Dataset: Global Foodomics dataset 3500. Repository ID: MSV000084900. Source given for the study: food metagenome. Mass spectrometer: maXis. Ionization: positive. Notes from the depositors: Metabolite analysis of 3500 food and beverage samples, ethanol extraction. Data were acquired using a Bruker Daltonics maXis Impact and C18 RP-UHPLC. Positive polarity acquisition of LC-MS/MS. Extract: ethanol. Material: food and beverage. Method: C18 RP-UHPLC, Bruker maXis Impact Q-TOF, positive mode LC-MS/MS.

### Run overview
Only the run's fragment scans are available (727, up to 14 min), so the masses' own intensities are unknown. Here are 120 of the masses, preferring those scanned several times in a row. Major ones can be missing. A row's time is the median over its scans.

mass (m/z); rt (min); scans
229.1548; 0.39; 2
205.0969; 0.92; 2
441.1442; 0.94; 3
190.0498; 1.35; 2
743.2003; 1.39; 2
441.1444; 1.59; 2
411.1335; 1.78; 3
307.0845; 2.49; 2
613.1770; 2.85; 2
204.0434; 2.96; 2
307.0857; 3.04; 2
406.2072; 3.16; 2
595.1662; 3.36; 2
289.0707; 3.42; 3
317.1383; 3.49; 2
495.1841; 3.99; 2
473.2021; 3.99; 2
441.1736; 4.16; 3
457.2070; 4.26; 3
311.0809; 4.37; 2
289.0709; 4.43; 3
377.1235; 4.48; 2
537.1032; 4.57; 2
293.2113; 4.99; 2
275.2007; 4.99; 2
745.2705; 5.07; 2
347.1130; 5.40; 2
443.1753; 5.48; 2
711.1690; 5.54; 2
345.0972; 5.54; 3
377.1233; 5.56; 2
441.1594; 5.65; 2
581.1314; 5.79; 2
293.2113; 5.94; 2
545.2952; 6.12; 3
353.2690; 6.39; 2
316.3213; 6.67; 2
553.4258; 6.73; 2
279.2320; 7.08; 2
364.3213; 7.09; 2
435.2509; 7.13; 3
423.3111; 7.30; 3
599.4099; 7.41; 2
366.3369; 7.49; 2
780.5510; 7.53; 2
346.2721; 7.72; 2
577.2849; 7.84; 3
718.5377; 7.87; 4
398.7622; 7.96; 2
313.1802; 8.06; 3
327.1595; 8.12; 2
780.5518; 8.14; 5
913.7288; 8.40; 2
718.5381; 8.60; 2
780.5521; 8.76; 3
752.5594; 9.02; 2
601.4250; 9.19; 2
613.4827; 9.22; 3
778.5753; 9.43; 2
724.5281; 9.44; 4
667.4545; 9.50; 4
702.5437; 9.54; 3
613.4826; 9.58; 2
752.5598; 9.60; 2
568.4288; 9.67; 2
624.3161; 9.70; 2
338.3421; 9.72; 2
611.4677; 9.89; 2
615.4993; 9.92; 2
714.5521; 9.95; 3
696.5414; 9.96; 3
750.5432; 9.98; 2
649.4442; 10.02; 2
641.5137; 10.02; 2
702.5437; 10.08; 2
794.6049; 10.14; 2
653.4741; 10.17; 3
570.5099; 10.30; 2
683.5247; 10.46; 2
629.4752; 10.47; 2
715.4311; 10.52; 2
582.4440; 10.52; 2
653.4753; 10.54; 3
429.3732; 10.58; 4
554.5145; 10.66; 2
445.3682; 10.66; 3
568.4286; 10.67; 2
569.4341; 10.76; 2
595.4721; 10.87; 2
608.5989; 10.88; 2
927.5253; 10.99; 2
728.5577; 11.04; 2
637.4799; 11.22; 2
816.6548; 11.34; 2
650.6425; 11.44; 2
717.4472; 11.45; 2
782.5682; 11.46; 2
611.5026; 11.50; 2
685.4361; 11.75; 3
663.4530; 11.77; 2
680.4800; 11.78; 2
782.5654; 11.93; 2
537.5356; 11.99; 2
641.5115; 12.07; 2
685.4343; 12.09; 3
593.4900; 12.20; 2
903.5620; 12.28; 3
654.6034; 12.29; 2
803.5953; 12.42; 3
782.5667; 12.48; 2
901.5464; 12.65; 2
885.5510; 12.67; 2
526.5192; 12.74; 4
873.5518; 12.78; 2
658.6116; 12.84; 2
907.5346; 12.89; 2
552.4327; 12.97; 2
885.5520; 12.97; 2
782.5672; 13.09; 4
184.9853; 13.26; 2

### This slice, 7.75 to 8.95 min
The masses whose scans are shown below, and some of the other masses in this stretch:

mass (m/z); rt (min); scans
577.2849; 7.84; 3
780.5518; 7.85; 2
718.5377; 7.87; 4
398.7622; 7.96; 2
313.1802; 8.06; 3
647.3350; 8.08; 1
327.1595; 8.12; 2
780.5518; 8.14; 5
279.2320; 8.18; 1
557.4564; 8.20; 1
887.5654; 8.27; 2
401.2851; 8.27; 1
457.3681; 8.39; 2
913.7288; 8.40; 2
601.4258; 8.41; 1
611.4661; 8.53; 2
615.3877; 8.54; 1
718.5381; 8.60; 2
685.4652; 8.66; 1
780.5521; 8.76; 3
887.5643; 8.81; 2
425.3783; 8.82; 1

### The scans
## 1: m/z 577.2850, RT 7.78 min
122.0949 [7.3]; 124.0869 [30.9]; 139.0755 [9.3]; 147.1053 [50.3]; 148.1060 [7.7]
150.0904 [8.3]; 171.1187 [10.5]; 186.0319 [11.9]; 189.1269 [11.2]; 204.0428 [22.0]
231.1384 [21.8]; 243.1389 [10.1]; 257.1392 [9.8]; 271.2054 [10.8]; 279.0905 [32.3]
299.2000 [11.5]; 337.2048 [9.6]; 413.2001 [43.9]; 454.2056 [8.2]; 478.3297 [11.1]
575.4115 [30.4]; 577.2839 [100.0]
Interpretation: Low-mass fragments fit 139.0755 C8H11O2+, 124.0869 C6H10N3+.

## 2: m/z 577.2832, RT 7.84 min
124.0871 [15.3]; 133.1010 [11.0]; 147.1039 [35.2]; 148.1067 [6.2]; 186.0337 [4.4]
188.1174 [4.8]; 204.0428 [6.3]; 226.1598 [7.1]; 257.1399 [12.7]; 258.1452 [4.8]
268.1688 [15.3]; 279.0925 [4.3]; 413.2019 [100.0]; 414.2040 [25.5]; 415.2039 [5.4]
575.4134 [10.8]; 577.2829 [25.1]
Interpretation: Low-mass fragments fit 133.1010 C10H13+, 124.0871 C6H10N3+.

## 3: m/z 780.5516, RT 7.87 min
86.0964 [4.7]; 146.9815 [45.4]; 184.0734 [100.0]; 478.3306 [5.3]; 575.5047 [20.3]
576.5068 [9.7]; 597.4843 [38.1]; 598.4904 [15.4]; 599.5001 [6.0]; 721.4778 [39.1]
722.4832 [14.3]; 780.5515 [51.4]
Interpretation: Best ion formula, uncertain: C42H80NNaO8P+. (p = 0.62). Likely class: Glycerophospholipids.
Fragment ions: 86.0964 = C5H12N+; 146.9815 = C2H5NaO4P+; 575.5047 = C37H67O4+; 599.5001 = C37H68NaO4+; 721.4778 = C39H71NaO8P+; 780.5515 = precursor

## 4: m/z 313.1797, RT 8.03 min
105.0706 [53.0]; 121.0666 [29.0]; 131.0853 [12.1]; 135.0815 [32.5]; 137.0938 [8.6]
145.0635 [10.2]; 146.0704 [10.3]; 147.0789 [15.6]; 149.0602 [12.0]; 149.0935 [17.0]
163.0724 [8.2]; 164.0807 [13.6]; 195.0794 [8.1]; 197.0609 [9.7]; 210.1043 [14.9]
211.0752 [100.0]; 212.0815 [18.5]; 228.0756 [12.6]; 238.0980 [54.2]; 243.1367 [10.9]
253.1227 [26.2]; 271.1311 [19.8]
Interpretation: C20H25O3+; most likely C20H24O3 as [M+H]+. No structure assigned. A better scan would help confirm this. (p = 0.88).
Fragment ions: 105.0706 = C8H9+; 131.0853 = C10H11+; 149.0602 = C9H9O2+; 195.0794 = C14H11O+; 210.1043 = C15H14O+•; 211.0752 = C14H11O2+; 238.0980 = C16H14O2+•; 253.1227 = C17H17O2+

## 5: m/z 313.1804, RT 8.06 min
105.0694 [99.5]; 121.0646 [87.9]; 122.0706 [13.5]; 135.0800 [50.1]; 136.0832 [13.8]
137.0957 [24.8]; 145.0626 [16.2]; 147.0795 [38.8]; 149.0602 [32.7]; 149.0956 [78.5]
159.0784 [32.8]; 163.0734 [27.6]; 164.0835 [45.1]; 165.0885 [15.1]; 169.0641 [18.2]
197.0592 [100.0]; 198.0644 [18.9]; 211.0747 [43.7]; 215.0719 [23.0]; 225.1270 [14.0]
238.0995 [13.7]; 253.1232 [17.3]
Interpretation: C20H25O3+; most likely C20H24O3 as [M+H]+. No structure assigned. (p = 0.92).
Fragment ions: 105.0694 = C8H9+; 121.0646 = C8H9O+; 135.0800 = C9H11O+; 137.0957 = C9H13O+; 147.0795 = C10H11O+; 149.0602 = C9H9O2+; 149.0956 = C10H13O+; 164.0835 = C10H12O2+•; 169.0641 = C12H9O+; 197.0592 = C13H9O2+; 211.0747 = C14H11O2+; 225.1270 = C16H17O+; 238.0995 = C16H14O2+•

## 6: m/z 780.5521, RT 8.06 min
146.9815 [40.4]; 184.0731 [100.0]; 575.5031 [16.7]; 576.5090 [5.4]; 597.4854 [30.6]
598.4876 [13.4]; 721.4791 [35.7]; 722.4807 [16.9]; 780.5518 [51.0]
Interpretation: Best ion formula, uncertain: C42H80NNaO8P+. (p = 0.62). Likely class: Glycerophospholipids.
Fragment ions: 146.9815 = C2H5NaO4P+; 575.5031 = C37H67O4+; 721.4791 = C39H71NaO8P+; 780.5518 = precursor

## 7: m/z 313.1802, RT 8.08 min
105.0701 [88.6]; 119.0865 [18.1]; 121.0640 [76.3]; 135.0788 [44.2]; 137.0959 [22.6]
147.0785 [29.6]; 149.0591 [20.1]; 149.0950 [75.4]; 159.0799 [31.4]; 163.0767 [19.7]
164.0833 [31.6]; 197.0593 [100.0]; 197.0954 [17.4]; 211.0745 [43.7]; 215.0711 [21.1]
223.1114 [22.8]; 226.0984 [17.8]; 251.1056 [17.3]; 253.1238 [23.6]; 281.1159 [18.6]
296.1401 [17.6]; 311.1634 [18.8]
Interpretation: C20H25O3+; most likely C20H24O3 as [M+H]+. No structure assigned. (p = 0.89).
Fragment ions: 105.0701 = C8H9+; 121.0640 = C8H9O+; 137.0959 = C9H13O+; 149.0591 = C9H9O2+; 149.0950 = C10H13O+; 159.0799 = C11H11O+; 164.0833 = C10H12O2+•; 197.0593 = C13H9O2+; 197.0954 = C14H13O+; 211.0745 = C14H11O2+; 215.0711 = C13H11O3+; 223.1114 = C16H15O+; 226.0984 = C15H14O2+•; 251.1056 = C17H15O2+

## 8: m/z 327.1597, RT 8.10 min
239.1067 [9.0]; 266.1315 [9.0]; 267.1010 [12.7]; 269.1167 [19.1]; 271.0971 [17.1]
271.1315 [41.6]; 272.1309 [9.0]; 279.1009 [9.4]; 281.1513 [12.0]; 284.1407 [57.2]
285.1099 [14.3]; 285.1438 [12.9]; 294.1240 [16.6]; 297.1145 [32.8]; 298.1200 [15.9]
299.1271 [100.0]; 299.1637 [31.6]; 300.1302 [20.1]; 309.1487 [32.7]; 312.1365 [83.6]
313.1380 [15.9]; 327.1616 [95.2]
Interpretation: Losses from the precursor: H2O to 309.1487, CO to 299.1637, C2H4 to 299.1271, C4H8 to 271.0971.

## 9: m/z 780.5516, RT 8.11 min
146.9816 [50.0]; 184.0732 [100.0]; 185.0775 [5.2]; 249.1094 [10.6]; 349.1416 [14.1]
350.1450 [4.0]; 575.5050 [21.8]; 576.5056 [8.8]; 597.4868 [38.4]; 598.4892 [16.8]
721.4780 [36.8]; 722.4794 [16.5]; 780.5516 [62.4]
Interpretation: Best ion formula, uncertain: C42H80NNaO8P+. (p = 0.62).
Fragment ions: 146.9816 = C2H5NaO4P+; 249.1094 = C12H18NaO4+; 721.4780 = C39H71NaO8P+; 780.5516 = precursor

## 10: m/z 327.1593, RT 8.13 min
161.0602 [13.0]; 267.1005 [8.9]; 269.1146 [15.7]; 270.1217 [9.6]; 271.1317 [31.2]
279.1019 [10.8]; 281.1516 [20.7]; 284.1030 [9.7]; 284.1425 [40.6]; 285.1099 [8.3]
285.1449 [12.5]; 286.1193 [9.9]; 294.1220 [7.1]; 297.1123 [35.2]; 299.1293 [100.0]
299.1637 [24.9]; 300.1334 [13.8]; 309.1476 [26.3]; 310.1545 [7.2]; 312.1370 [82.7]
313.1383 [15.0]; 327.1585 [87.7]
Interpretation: Best ion formula, uncertain: C20H23O4+. The call may need more than this one scan.

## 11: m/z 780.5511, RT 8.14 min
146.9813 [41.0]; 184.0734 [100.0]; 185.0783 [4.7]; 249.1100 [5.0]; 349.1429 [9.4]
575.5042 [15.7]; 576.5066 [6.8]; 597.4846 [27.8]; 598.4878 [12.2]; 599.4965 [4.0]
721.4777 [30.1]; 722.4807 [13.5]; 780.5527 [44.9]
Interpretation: Best ion formula, uncertain: C42H80NNaO8P+. (p = 0.62). Likely class: Glycerophospholipids.
Fragment ions: 146.9813 = C2H5NaO4P+; 249.1100 = C12H18NaO4+; 575.5042 = C37H67O4+; 721.4777 = C39H71NaO8P+; 780.5527 = precursor

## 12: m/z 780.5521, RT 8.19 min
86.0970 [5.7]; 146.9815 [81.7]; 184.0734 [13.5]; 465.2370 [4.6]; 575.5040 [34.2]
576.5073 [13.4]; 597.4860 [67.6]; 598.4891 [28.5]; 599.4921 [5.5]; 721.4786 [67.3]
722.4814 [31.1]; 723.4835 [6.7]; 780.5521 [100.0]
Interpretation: C42H80NNaO8P+; most likely C42H80NO8P as [M+Na]+. No structure assigned. (p = 0.74). Likely class: Glycerophospholipids.
Fragment ions: 86.0970 = C5H12N+; 146.9815 = C2H5NaO4P+; 465.2370 = C23H39NaO6P+; 575.5040 = C37H67O4+; 721.4786 = C39H71NaO8P+; 780.5521 = precursor

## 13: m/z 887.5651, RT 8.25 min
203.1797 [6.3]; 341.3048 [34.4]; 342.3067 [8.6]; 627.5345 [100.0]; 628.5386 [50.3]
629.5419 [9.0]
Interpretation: C47H84O13P+; most likely C47H83O13P as [M+H]+. No structure assigned. (p = 0.99). Likely class: Glycerophospholipids.
Fragment ions: 203.1797 = C15H23+; 341.3048 = C21H41O3+; 627.5345 = C41H71O4+

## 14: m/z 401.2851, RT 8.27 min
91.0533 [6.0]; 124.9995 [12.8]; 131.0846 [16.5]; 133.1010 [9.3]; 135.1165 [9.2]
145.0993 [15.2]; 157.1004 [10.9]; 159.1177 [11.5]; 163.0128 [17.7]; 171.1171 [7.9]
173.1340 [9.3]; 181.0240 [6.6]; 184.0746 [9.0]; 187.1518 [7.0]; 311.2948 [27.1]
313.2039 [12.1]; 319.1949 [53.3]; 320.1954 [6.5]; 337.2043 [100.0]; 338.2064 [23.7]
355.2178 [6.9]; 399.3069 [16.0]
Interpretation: Best ion formula, uncertain: C21H41N2O3S+. A better scan would help confirm this.

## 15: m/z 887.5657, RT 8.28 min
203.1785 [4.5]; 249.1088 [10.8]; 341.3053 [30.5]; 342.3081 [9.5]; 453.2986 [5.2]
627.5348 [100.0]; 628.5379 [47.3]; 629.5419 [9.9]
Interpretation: C47H84O13P+; most likely C47H83O13P as [M+H]+. No structure assigned. (p = 0.98). Likely class: Glycerophospholipids.
Fragment ions: 203.1785 = C15H23+; 341.3053 = C21H41O3+; 627.5348 = C41H71O4+

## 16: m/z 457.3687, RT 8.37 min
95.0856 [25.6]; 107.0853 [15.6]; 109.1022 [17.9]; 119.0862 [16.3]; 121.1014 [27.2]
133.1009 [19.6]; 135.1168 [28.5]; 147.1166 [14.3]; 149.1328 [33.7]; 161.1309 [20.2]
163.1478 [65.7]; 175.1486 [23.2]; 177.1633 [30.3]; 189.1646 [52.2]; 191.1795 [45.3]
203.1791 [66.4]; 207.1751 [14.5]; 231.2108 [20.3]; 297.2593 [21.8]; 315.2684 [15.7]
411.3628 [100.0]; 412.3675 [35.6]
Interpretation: C30H49O3+; most likely C30H48O3 as [M+H]+. No structure assigned. (p = 0.95). Likely class: Prenol lipids.
Fragment ions: 95.0856 = C7H11+; 107.0853 = C8H11+; 119.0862 = C9H11+; 121.1014 = C9H13+; 133.1009 = C10H13+; 135.1168 = C10H15+; 147.1166 = C11H15+; 149.1328 = C11H17+; 163.1478 = C12H19+; 175.1486 = C13H19+; 177.1633 = C13H21+; 189.1646 = C14H21+; 191.1795 = C14H23+; 203.1791 = C15H23+; 207.1751 = C14H23O+; 231.2108 = C17H27+; 315.2684 = C22H35O+; 411.3628 = C29H47O+

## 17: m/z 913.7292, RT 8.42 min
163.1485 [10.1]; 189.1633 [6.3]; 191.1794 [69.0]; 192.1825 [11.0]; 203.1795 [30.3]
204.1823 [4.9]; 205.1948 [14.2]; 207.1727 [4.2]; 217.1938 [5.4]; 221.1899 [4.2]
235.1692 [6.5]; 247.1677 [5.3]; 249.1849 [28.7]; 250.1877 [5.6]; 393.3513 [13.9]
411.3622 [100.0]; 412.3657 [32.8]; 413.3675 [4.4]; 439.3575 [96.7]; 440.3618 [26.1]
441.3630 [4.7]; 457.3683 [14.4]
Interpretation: Appears at about the same time as scan 16, and together they fit one molecule, C30H48O3, as [M+H]+ there and [2M+H]+ here. That would make the ion C60H97O6+.
Fragment ions: 163.1485 = C12H19+; 189.1633 = C14H21+; 191.1794 = C14H23+; 203.1795 = C15H23+; 205.1948 = C15H25+; 221.1899 = C15H25O+; 235.1692 = C15H23O2+; 249.1849 = C16H25O2+; 393.3513 = C29H45+; 411.3622 = C29H47O+; 439.3575 = C30H47O2+; 457.3683 = C30H49O3+

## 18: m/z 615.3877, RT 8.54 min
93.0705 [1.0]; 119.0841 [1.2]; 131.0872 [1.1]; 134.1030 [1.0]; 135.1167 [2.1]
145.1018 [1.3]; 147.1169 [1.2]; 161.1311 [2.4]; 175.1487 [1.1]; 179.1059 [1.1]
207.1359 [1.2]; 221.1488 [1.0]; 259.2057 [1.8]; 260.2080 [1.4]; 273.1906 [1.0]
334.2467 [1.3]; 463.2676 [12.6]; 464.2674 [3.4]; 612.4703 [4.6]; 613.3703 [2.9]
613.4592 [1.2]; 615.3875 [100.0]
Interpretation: Low-mass fragments fit 147.1169 C11H15+, 135.1167 C10H15+.

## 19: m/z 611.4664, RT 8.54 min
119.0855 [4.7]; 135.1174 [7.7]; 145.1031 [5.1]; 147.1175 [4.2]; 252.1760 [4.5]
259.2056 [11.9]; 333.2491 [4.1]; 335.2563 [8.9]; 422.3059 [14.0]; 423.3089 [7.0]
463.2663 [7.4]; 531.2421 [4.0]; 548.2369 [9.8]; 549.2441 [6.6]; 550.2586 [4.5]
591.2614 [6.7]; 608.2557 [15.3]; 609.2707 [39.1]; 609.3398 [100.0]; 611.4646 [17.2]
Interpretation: The ion is C39H63O5+. A better scan would help confirm this. Much of the strong signal is not assigned to this ion.

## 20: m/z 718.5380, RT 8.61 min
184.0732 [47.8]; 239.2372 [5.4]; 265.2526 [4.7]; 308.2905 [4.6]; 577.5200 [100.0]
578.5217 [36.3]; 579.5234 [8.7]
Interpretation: The ion is C39H77NO8P+. (p = 1.00). Likely class: Glycerophospholipids.
Fragment ions: 184.0732 = C5H15NO4P+; 239.2372 = C16H31O+; 265.2526 = C18H33O+; 577.5200 = C37H69O4+

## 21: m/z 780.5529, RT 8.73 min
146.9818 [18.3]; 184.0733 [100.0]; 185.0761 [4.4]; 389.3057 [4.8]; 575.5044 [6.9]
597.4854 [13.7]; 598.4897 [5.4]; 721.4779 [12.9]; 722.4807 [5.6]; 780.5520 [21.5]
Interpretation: Best ion formula, uncertain: C42H80NNaO8P+. (p = 0.62). Likely class: Glycerophospholipids.
Fragment ions: 146.9818 = C2H5NaO4P+; 389.3057 = C25H41O3+; 575.5044 = C37H67O4+; 721.4779 = C39H71NaO8P+; 780.5520 = precursor

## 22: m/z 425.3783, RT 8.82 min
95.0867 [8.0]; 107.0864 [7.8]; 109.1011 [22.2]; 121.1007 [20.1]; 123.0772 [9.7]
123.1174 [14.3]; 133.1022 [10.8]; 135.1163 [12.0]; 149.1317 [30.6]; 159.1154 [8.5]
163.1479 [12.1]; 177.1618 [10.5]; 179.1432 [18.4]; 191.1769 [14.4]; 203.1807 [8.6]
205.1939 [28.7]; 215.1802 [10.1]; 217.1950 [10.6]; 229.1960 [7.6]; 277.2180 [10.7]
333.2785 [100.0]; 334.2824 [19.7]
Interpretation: Best ion formula, uncertain: C30H49O+. This ion alone may not settle the call.

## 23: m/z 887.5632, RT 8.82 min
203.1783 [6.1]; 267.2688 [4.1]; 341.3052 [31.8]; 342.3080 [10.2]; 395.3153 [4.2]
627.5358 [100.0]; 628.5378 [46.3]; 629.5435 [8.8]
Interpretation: C47H84O13P+; most likely C47H83O13P as [M+H]+. No structure assigned. (p = 0.99). Likely class: Glycerophospholipids.
Fragment ions: 203.1783 = C15H23+; 267.2688 = C18H35O+; 341.3052 = C21H41O3+; 395.3153 = C24H43O4+; 627.5358 = C41H71O4+

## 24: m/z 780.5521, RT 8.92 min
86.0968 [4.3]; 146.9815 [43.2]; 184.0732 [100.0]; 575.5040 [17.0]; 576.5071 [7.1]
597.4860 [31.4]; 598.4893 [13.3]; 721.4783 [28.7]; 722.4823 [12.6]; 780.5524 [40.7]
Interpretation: Best ion formula, uncertain: C42H80NNaO8P+. (p = 0.62). Likely class: Glycerophospholipids.
Fragment ions: 86.0968 = C5H12N+; 146.9815 = C2H5NaO4P+; 575.5040 = C37H67O4+; 721.4783 = C39H71NaO8P+; 780.5524 = precursor

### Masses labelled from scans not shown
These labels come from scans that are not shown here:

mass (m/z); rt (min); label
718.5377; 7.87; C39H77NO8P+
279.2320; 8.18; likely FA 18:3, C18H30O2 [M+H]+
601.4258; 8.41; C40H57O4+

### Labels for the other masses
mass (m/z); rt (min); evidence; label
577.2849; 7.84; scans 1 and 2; no label
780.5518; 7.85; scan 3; tentatively C42H80NNaO8P+
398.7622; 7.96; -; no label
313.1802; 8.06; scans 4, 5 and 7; probably C20H24O3 [M+H]+
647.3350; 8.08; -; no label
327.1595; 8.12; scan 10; tentatively C20H23O4+
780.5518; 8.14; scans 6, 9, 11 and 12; probably C42H80NO8P [M+Na]+
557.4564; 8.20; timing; probably [2M+H]+ of the molecule that gives 279.2320 (likely FA 18:3)
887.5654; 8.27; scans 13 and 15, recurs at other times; probably C47H83O13P [M+H]+ (perhaps background, or a peak's tail)
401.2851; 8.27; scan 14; tentatively C21H41N2O3S+
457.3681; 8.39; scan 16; probably C30H48O3 [M+H]+
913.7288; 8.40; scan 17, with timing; probably [2M+H]+ of the molecule that gives 457.3681 (C30H48O3)
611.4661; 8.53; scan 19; probably C39H63O5+ (the spectrum may be mixed)
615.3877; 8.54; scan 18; no label
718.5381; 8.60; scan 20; C39H77NO8P+
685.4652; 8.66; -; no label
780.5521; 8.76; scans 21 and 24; tentatively C42H80NNaO8P+
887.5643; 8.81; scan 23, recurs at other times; probably C47H83O13P [M+H]+ (perhaps background, or a peak's tail)
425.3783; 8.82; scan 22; tentatively C30H49O+

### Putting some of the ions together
- At 8.18 min, 2 masses probably come from one molecule, likely FA 18:3 (C18H30O2): 279.2320 [M+H]+ and 557.4564 [2M+H]+.
- At 8.39 min, 2 masses probably come from one molecule, C30H48O3: 457.3681 [M+H]+ and 913.7288 [2M+H]+.